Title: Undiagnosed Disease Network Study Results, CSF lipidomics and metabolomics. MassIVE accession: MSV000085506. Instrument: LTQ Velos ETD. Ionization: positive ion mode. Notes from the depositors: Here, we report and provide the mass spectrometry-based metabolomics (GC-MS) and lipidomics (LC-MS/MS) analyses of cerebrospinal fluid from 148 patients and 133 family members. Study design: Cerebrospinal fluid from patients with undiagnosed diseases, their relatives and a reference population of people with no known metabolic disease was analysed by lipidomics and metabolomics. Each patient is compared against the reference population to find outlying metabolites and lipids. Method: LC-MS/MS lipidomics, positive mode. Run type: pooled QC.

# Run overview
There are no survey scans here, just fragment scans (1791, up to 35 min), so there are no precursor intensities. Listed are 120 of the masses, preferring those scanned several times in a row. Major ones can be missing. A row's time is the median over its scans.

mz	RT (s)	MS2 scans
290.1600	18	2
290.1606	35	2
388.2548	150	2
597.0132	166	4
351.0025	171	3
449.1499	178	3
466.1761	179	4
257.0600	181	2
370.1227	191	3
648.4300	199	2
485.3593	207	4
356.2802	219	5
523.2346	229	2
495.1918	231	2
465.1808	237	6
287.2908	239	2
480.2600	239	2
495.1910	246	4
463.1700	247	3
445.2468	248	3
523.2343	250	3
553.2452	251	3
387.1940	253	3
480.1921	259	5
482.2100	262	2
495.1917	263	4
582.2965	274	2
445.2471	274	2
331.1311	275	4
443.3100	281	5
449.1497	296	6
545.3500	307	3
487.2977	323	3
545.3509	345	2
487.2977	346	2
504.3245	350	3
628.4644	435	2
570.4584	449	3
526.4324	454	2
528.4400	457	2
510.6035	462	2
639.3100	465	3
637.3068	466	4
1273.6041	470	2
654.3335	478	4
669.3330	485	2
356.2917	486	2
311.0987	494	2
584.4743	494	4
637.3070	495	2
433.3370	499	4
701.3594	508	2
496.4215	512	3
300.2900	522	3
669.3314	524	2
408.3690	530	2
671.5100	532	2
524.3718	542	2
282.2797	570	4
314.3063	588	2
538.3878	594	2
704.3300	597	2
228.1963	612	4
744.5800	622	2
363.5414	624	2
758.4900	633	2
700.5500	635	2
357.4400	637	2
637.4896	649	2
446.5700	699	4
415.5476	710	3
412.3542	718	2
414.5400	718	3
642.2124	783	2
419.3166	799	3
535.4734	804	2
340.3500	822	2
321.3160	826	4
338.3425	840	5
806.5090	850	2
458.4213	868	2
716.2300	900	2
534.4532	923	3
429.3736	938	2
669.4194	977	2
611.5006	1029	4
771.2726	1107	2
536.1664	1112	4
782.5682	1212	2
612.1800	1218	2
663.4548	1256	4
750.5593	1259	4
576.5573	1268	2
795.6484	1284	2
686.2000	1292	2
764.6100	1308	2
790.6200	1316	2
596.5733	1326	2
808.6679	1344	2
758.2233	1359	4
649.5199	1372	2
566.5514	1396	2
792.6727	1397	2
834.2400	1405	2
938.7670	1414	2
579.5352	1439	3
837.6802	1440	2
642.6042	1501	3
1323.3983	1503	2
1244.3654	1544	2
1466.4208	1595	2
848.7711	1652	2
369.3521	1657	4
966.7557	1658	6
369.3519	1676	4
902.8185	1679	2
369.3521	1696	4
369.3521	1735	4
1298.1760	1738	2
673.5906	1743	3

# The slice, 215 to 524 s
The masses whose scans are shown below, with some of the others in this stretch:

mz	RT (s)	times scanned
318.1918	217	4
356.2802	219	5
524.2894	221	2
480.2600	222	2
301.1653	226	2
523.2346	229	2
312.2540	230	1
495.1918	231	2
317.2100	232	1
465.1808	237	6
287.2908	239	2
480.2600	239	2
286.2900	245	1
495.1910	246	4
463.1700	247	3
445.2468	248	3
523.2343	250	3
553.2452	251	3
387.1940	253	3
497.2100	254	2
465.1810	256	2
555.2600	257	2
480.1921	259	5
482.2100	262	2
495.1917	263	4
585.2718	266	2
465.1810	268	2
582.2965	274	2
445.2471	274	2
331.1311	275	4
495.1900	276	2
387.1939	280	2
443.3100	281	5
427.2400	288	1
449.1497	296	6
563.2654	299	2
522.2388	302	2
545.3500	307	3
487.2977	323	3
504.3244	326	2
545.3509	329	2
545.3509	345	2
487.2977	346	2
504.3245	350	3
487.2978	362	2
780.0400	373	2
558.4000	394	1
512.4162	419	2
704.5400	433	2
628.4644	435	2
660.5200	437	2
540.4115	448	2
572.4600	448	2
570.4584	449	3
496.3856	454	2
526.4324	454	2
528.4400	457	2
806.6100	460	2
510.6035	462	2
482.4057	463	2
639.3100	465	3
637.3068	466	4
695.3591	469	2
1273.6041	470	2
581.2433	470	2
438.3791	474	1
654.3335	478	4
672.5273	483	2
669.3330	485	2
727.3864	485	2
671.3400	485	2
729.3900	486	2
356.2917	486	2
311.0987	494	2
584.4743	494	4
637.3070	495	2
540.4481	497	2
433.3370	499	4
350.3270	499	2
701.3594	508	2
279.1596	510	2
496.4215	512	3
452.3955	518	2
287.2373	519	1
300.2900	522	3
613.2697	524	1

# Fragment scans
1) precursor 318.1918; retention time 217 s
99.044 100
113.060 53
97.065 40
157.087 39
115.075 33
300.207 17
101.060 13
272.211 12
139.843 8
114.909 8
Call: Ion C15H28NO6+, likely [M+NH4]+ of C15H24O6; structure open. (p = 0.89).
Assigned peaks: 97.065 C6H9O+; 99.044 C5H7O2+; 101.060 C5H9O2+; 113.060 C6H9O2+; 115.075 C6H11O2+; 157.087 C8H13O3+

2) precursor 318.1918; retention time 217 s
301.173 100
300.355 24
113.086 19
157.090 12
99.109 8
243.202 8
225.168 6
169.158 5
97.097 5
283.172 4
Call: Ion formula C15H28NO6+; adduct and structure open. A better scan would help confirm this.

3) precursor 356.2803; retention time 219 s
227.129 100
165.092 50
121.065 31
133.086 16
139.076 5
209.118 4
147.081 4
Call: Tentatively CC(C)(C)CC(C)(C)c1ccc(OCCOCCOCCO)cc1 or a related isomer (C20H34O4, [M+NH4]+). (p = 0.52).
Assigned peaks: 121.065 C8H9O+; 139.076 C8H11O2+; 165.092 C10H13O2+; 227.129 C12H19O4+
Possible structures for C20H34O4 [M+NH4]+ (probability): CC(C)(C)CC(C)(C)c1ccc(OCCOCCOCCO)cc1 (0.38); CCCCCC(C)(C)c1ccc(OCCOCCOCCO)cc1 (0.06); not listed (0.56)

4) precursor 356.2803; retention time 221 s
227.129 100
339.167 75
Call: Ion formula probably C20H38NO4+. (p = 0.52).
Assigned peaks: 227.129 C12H19O4+

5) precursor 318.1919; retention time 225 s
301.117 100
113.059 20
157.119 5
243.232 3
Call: Ion formula C15H28NO6+; adduct and structure open. A better scan would help confirm this. Much of the strong signal is not assigned to this ion.

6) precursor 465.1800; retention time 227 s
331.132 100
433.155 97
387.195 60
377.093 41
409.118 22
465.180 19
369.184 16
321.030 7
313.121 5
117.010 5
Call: Precursor loses CH4O to 433.155, C4H8 to 409.118.

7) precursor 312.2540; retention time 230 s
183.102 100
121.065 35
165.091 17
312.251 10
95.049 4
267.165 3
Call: Tentatively NP-40, CC(C)(C)CC(C)(C)c1ccc(OCCOCCO)cc1 or a related isomer (C18H30O3, [M+NH4]+). (p = 0.51).
Assigned peaks: 121.065 C8H9O+; 165.091 C10H13O2+; 183.102 C10H15O3+; 312.251 precursor
Possible structures for C18H30O3 [M+NH4]+ (probability): NP-40, CC(C)(C)CC(C)(C)c1ccc(OCCOCCO)cc1 (0.44); not listed (0.56)

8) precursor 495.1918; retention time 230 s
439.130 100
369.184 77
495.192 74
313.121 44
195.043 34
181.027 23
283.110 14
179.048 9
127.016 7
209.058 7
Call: Precursor loses C4H8 to 439.130. Tentative formulas, best first: C21H37O9P2+, score 0.24.

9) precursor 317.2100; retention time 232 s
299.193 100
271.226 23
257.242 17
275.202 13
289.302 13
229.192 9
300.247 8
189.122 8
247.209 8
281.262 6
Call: Comes out with scan 7, and together they fit one molecule, C18H30O3, as [M+NH4]+ there and [M+Na]+ here. So this ion is probably C18H30NaO3+.

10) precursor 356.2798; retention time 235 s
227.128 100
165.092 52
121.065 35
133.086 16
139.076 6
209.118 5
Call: Tentatively CC(C)(C)CC(C)(C)c1ccc(OCCOCCOCCO)cc1 or a related isomer (C20H34O4, [M+NH4]+). (p = 0.52). Class: Benzene and substituted derivatives.
Assigned peaks: 121.065 C8H9O+; 139.076 C8H11O2+; 165.092 C10H13O2+; 227.128 C12H19O4+
Possible structures for C20H34O4 [M+NH4]+ (probability): CC(C)(C)CC(C)(C)c1ccc(OCCOCCOCCO)cc1 (0.38); CCCCCC(C)(C)c1ccc(OCCOCCOCCO)cc1 (0.06); not listed (0.56)

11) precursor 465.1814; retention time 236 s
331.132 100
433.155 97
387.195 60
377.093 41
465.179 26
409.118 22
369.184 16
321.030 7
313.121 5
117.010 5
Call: Precursor loses CH4O to 433.155, C4H8 to 409.118.

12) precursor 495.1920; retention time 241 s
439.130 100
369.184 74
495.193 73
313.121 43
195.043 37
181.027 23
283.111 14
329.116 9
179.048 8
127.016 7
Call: Precursor loses C4H8 to 439.130. Tentative formulas, best first: C21H37O9P2+, score 0.26.

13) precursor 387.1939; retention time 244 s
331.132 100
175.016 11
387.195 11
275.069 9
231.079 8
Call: Precursor loses C4H8 to 331.132. Tentative formulas, best first: C19H32O6P+, score 0.39. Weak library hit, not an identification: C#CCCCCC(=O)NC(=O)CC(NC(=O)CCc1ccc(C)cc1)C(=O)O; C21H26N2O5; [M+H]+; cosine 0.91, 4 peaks.

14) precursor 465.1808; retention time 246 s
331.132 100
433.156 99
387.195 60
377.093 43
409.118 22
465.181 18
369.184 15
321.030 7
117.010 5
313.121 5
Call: Precursor loses CH4O to 433.156, C4H8 to 409.118.

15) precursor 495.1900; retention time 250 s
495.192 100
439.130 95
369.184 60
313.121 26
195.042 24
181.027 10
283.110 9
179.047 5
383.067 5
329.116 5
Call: Precursor loses C4H8 to 439.130. Tentative formulas, best first: C21H37O9P2+, score 0.25.

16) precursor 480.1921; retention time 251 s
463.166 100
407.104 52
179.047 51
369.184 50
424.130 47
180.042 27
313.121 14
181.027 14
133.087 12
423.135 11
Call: Precursor loses NH3 to 463.166, C4H8 to 424.130. Tentative formulas, best first: C29H26N3O4+, score 0.59. If C29H26N3O4+: assigned ions: 463.166 C29H23N2O4+, 424.130 C25H18N3O4+, 423.135 C26H19N2O4+, 407.104 C25H15N2O4+, 369.184 C26H25O2+.

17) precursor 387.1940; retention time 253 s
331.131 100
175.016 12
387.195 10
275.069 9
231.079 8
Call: Precursor loses C4H8 to 331.131. Tentative formulas, best first: C19H32O6P+, score 0.34. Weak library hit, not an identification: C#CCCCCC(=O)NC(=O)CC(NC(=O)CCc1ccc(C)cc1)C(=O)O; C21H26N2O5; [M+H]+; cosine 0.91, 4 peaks.

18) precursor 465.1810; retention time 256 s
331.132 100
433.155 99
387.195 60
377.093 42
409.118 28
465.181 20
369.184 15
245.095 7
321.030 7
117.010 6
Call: Precursor loses CH4O to 433.155, C4H8 to 409.118.

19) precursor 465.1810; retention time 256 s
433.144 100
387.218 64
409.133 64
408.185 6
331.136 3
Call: Tentative formulas, best first: C21H29N4O6S+, score 0.08.

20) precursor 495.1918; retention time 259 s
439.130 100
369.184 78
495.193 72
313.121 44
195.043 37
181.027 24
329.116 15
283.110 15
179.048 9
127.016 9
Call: Precursor loses C4H8 to 439.130. Tentative formulas, best first: C21H37O9P2+, score 0.23.

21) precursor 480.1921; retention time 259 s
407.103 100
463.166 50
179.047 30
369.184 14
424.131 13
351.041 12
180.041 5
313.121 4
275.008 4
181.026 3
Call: Precursor loses NH3 to 463.166, C4H8 to 424.131. Tentative formulas, best first: C29H26N3O4+, score 0.60. If C29H26N3O4+: assigned ions: 463.166 C29H23N2O4+, 424.131 C25H18N3O4+, 407.103 C25H15N2O4+, 369.184 C26H25O2+, 180.041 C7H6N3O3+.

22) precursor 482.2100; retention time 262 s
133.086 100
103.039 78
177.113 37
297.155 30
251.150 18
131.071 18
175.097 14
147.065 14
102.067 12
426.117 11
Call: Fragments with one fitting formula: 103.039 C4H7O3+.

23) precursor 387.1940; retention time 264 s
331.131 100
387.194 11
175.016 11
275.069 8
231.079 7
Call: Precursor loses C4H8 to 331.131. Tentative formulas, best first: C19H32O6P+, score 0.34. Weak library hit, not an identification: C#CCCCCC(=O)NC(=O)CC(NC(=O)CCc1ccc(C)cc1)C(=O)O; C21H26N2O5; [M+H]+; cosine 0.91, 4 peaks.

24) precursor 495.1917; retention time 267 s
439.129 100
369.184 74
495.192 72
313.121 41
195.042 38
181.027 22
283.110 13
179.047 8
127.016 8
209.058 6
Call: Precursor loses C4H8 to 439.129. Tentative formulas, best first: C21H37O9P2+, score 0.20.

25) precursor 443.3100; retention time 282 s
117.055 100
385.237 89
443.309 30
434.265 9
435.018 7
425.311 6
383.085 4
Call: Fragments with one fitting formula: 117.055 C5H9O3+. Tentative formulas, best first: C23H43N2O6+, score 0.32.

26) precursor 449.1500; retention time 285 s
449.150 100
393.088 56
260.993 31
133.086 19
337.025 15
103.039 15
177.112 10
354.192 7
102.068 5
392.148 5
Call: Precursor loses C4H8 to 393.088. Fragments with one fitting formula: 103.039 C4H7O3+.

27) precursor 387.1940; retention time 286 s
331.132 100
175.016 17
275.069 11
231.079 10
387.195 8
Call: Precursor loses C4H8 to 331.132. Tentative formulas, best first: C19H32O6P+, score 0.34. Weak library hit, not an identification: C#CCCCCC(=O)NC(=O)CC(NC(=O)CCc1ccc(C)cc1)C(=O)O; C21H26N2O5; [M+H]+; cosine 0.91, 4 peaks.

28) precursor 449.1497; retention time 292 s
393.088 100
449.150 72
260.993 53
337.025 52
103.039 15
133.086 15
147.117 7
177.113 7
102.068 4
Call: Precursor loses C4H8 to 393.088. Fragments with one fitting formula: 147.117 C11H15+, 103.039 C4H7O3+.

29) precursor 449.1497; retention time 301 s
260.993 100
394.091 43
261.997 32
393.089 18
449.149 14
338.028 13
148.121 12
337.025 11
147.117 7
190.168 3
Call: Precursor loses C4H8 to 393.089. Fragments with one fitting formula: 147.117 C11H15+.

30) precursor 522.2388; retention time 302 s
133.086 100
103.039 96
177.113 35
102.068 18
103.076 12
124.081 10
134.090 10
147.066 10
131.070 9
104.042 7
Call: Ion formula probably C32H32N3O4+. A better scan would help confirm this. (p = 0.67).
Assigned peaks: 103.039 C4H7O3+; 103.076 C5H11O2+; 131.070 C6H11O3+; 147.066 C6H11O4+

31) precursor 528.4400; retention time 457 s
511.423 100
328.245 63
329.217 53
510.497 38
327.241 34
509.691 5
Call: Ion formula probably C27H60NO8+. The selected precursor is its M+2 isotope peak.

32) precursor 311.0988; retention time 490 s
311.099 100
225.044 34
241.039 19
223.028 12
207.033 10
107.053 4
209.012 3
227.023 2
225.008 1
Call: Likely siloxane background ion. (p = 0.95)

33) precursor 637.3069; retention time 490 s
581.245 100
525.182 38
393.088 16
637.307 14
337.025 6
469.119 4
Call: Precursor loses C4H8 to 581.245. Tentative formulas, best first: C29H49O15+, score 0.49.

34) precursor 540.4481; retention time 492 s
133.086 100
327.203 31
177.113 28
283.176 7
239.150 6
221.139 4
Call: Tentatively CCCCCCCCCCCCCCOCCOCCOCCOCCOCCOCCOCCO or a related isomer (C28H58O8, [M+NH4]+). (p = 0.51). Class: Organooxygen compounds.
Assigned peaks: 239.150 C10H23O6+; 283.176 C12H27O7+; 327.203 C14H31O8+

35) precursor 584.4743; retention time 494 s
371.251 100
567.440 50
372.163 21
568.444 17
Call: Ion formula probably C30H66NO9+. A better scan would help confirm this.

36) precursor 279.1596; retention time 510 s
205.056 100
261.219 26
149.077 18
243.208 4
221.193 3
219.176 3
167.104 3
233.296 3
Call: Ion formula C16H23O4+; adduct and structure open. A better scan would help confirm this. Much of the strong signal is not assigned to this ion.

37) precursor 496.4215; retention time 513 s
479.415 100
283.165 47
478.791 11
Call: Ion formula C26H58NO7+; adduct and structure open. A better scan would help confirm this.

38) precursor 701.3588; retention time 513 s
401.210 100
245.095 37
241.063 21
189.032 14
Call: Ion formula probably C35H59O10P2+. (p = 0.75).
Assigned peaks: 189.032 C7H10O4P+; 401.210 C20H34O6P+

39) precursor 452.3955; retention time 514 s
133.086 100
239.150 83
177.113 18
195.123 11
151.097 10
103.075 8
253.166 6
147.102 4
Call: Ion C24H54NO6+, likely [M+NH4]+ of C24H50O6; structure open. (p = 0.75).
Assigned peaks: 103.075 C5H11O2+; 151.097 C6H15O4+; 195.123 C8H19O5+; 239.150 C10H23O6+; 253.166 C11H25O6+

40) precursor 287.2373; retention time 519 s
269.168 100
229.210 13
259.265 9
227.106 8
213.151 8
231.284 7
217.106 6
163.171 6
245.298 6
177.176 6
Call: Ion formula probably C20H31O+. A better scan would help confirm this.

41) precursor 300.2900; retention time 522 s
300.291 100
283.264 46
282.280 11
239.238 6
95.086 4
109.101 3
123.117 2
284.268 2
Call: Likely Palmitoylethanolamide, CCCCCCCCCCCCCCCC(=O)NCCO or a close isomer (C18H37NO2, [M+H]+). (p = 0.74). Class: Organonitrogen compounds.
Assigned peaks: 95.086 C7H11+; 109.101 C8H13+; 123.117 C9H15+; 239.238 C16H31O+; 282.280 C18H36NO+; 283.264 C18H35O2+; 300.291 precursor

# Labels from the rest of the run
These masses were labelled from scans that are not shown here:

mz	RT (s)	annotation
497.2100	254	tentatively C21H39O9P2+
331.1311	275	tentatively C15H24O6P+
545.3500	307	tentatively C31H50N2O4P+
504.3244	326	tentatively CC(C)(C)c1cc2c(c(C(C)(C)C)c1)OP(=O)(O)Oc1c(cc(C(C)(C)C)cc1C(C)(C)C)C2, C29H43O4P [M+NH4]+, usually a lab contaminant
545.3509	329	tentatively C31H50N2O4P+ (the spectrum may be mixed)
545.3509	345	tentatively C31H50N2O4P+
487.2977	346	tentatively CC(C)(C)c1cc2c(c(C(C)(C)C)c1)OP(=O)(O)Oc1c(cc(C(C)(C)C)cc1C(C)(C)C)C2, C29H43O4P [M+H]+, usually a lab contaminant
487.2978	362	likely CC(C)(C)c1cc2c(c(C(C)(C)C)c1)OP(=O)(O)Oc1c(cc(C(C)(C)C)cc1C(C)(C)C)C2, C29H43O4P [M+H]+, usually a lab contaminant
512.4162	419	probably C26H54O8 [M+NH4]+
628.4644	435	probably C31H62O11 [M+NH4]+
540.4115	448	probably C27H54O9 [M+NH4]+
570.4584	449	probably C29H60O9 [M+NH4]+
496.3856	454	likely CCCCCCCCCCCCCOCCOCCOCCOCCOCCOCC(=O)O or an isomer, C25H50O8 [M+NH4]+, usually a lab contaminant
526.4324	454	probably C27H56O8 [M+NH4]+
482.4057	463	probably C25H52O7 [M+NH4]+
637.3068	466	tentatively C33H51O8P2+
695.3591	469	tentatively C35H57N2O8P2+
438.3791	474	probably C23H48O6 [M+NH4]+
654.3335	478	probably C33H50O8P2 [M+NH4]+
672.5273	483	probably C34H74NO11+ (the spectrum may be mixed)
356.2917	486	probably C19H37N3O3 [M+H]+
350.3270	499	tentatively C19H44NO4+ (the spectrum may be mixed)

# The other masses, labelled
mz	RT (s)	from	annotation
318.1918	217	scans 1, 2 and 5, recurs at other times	probably C15H24O6 [M+NH4]+ (perhaps background, or a peak's tail)
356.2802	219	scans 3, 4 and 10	tentatively CC(C)(C)CC(C)(C)c1ccc(OCCOCCOCCO)cc1 or an isomer, C20H34O4 [M+NH4]+, usually a lab contaminant
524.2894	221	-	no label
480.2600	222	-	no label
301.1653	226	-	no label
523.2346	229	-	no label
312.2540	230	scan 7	tentatively NP-40 or an isomer, C18H30O3 [M+NH4]+, usually a lab contaminant
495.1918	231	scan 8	no label
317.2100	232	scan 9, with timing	probably [M+Na]+ of the molecule that gives 312.2540 (tentatively NP-40 or an isomer), usually a lab contaminant
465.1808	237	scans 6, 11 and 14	no label
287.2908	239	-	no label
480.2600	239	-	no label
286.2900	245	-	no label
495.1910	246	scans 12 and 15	no label
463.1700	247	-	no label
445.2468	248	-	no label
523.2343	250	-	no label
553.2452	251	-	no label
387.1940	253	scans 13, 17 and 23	no label
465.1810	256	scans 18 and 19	no label
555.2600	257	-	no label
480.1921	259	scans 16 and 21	no label
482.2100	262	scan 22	no label
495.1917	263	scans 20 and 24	no label
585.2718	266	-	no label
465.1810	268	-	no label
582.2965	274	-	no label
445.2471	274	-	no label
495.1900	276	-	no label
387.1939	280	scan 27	no label
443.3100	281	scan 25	no label
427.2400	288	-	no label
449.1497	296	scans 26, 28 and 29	no label
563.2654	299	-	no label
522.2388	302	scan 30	tentatively C32H32N3O4+
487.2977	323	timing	probably [M+H]+ of the molecule that gives 504.3244 (C29H43O4P), usually a lab contaminant
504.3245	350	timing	probably [M+NH4]+ of the molecule that gives 487.2977 (C29H43O4P), usually a lab contaminant
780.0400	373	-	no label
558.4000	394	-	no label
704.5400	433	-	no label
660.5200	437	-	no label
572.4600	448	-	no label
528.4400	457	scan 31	perhaps an isotope peak of C27H60NO8+
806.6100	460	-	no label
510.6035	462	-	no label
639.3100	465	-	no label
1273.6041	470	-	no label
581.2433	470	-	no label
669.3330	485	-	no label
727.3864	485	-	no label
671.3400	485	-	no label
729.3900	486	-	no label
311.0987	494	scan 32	probably a siloxane background ion
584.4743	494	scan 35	tentatively C30H66NO9+, in a PEG-type series, so probably a contaminant
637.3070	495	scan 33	no label
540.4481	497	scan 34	tentatively CCCCCCCCCCCCCCOCCOCCOCCOCCOCCOCCOCCO or an isomer, C28H58O8 [M+NH4]+, usually a lab contaminant
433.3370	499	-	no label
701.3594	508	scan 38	tentatively C35H59O10P2+
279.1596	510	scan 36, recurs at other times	probably C16H23O4+ (the spectrum may be mixed) (perhaps background, or a peak's tail)
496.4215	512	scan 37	probably C26H58NO7+, in a PEG-type series, so probably a contaminant
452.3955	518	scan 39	probably C24H50O6 [M+NH4]+, in a PEG-type series, so probably a contaminant
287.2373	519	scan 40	tentatively C20H31O+
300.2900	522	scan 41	likely Palmitoylethanolamide or an isomer, C18H37NO2 [M+H]+
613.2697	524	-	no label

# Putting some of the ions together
- At 230 s, 2 masses probably come from one molecule, tentatively NP-40 or an isomer (C18H30O3), usually a lab contaminant: 312.2540 [M+NH4]+ and 317.2100 [M+Na]+.
- At 326 s, 2 masses probably come from one molecule, tentatively CC(C)(C)c1cc2c(c(C(C)(C)C)c1)OP(=O)(O)Oc1c(cc(C(C)(C)C)cc1C(C)(C)C)C2 (C29H43O4P), usually a lab contaminant: 504.3244 [M+NH4]+ and 487.2977 [M+H]+.
- At 346 s, 2 masses probably come from one molecule, tentatively CC(C)(C)c1cc2c(c(C(C)(C)C)c1)OP(=O)(O)Oc1c(cc(C(C)(C)C)cc1C(C)(C)C)C2 (C29H43O4P), usually a lab contaminant: 487.2977 [M+H]+ and 504.3245 [M+NH4]+.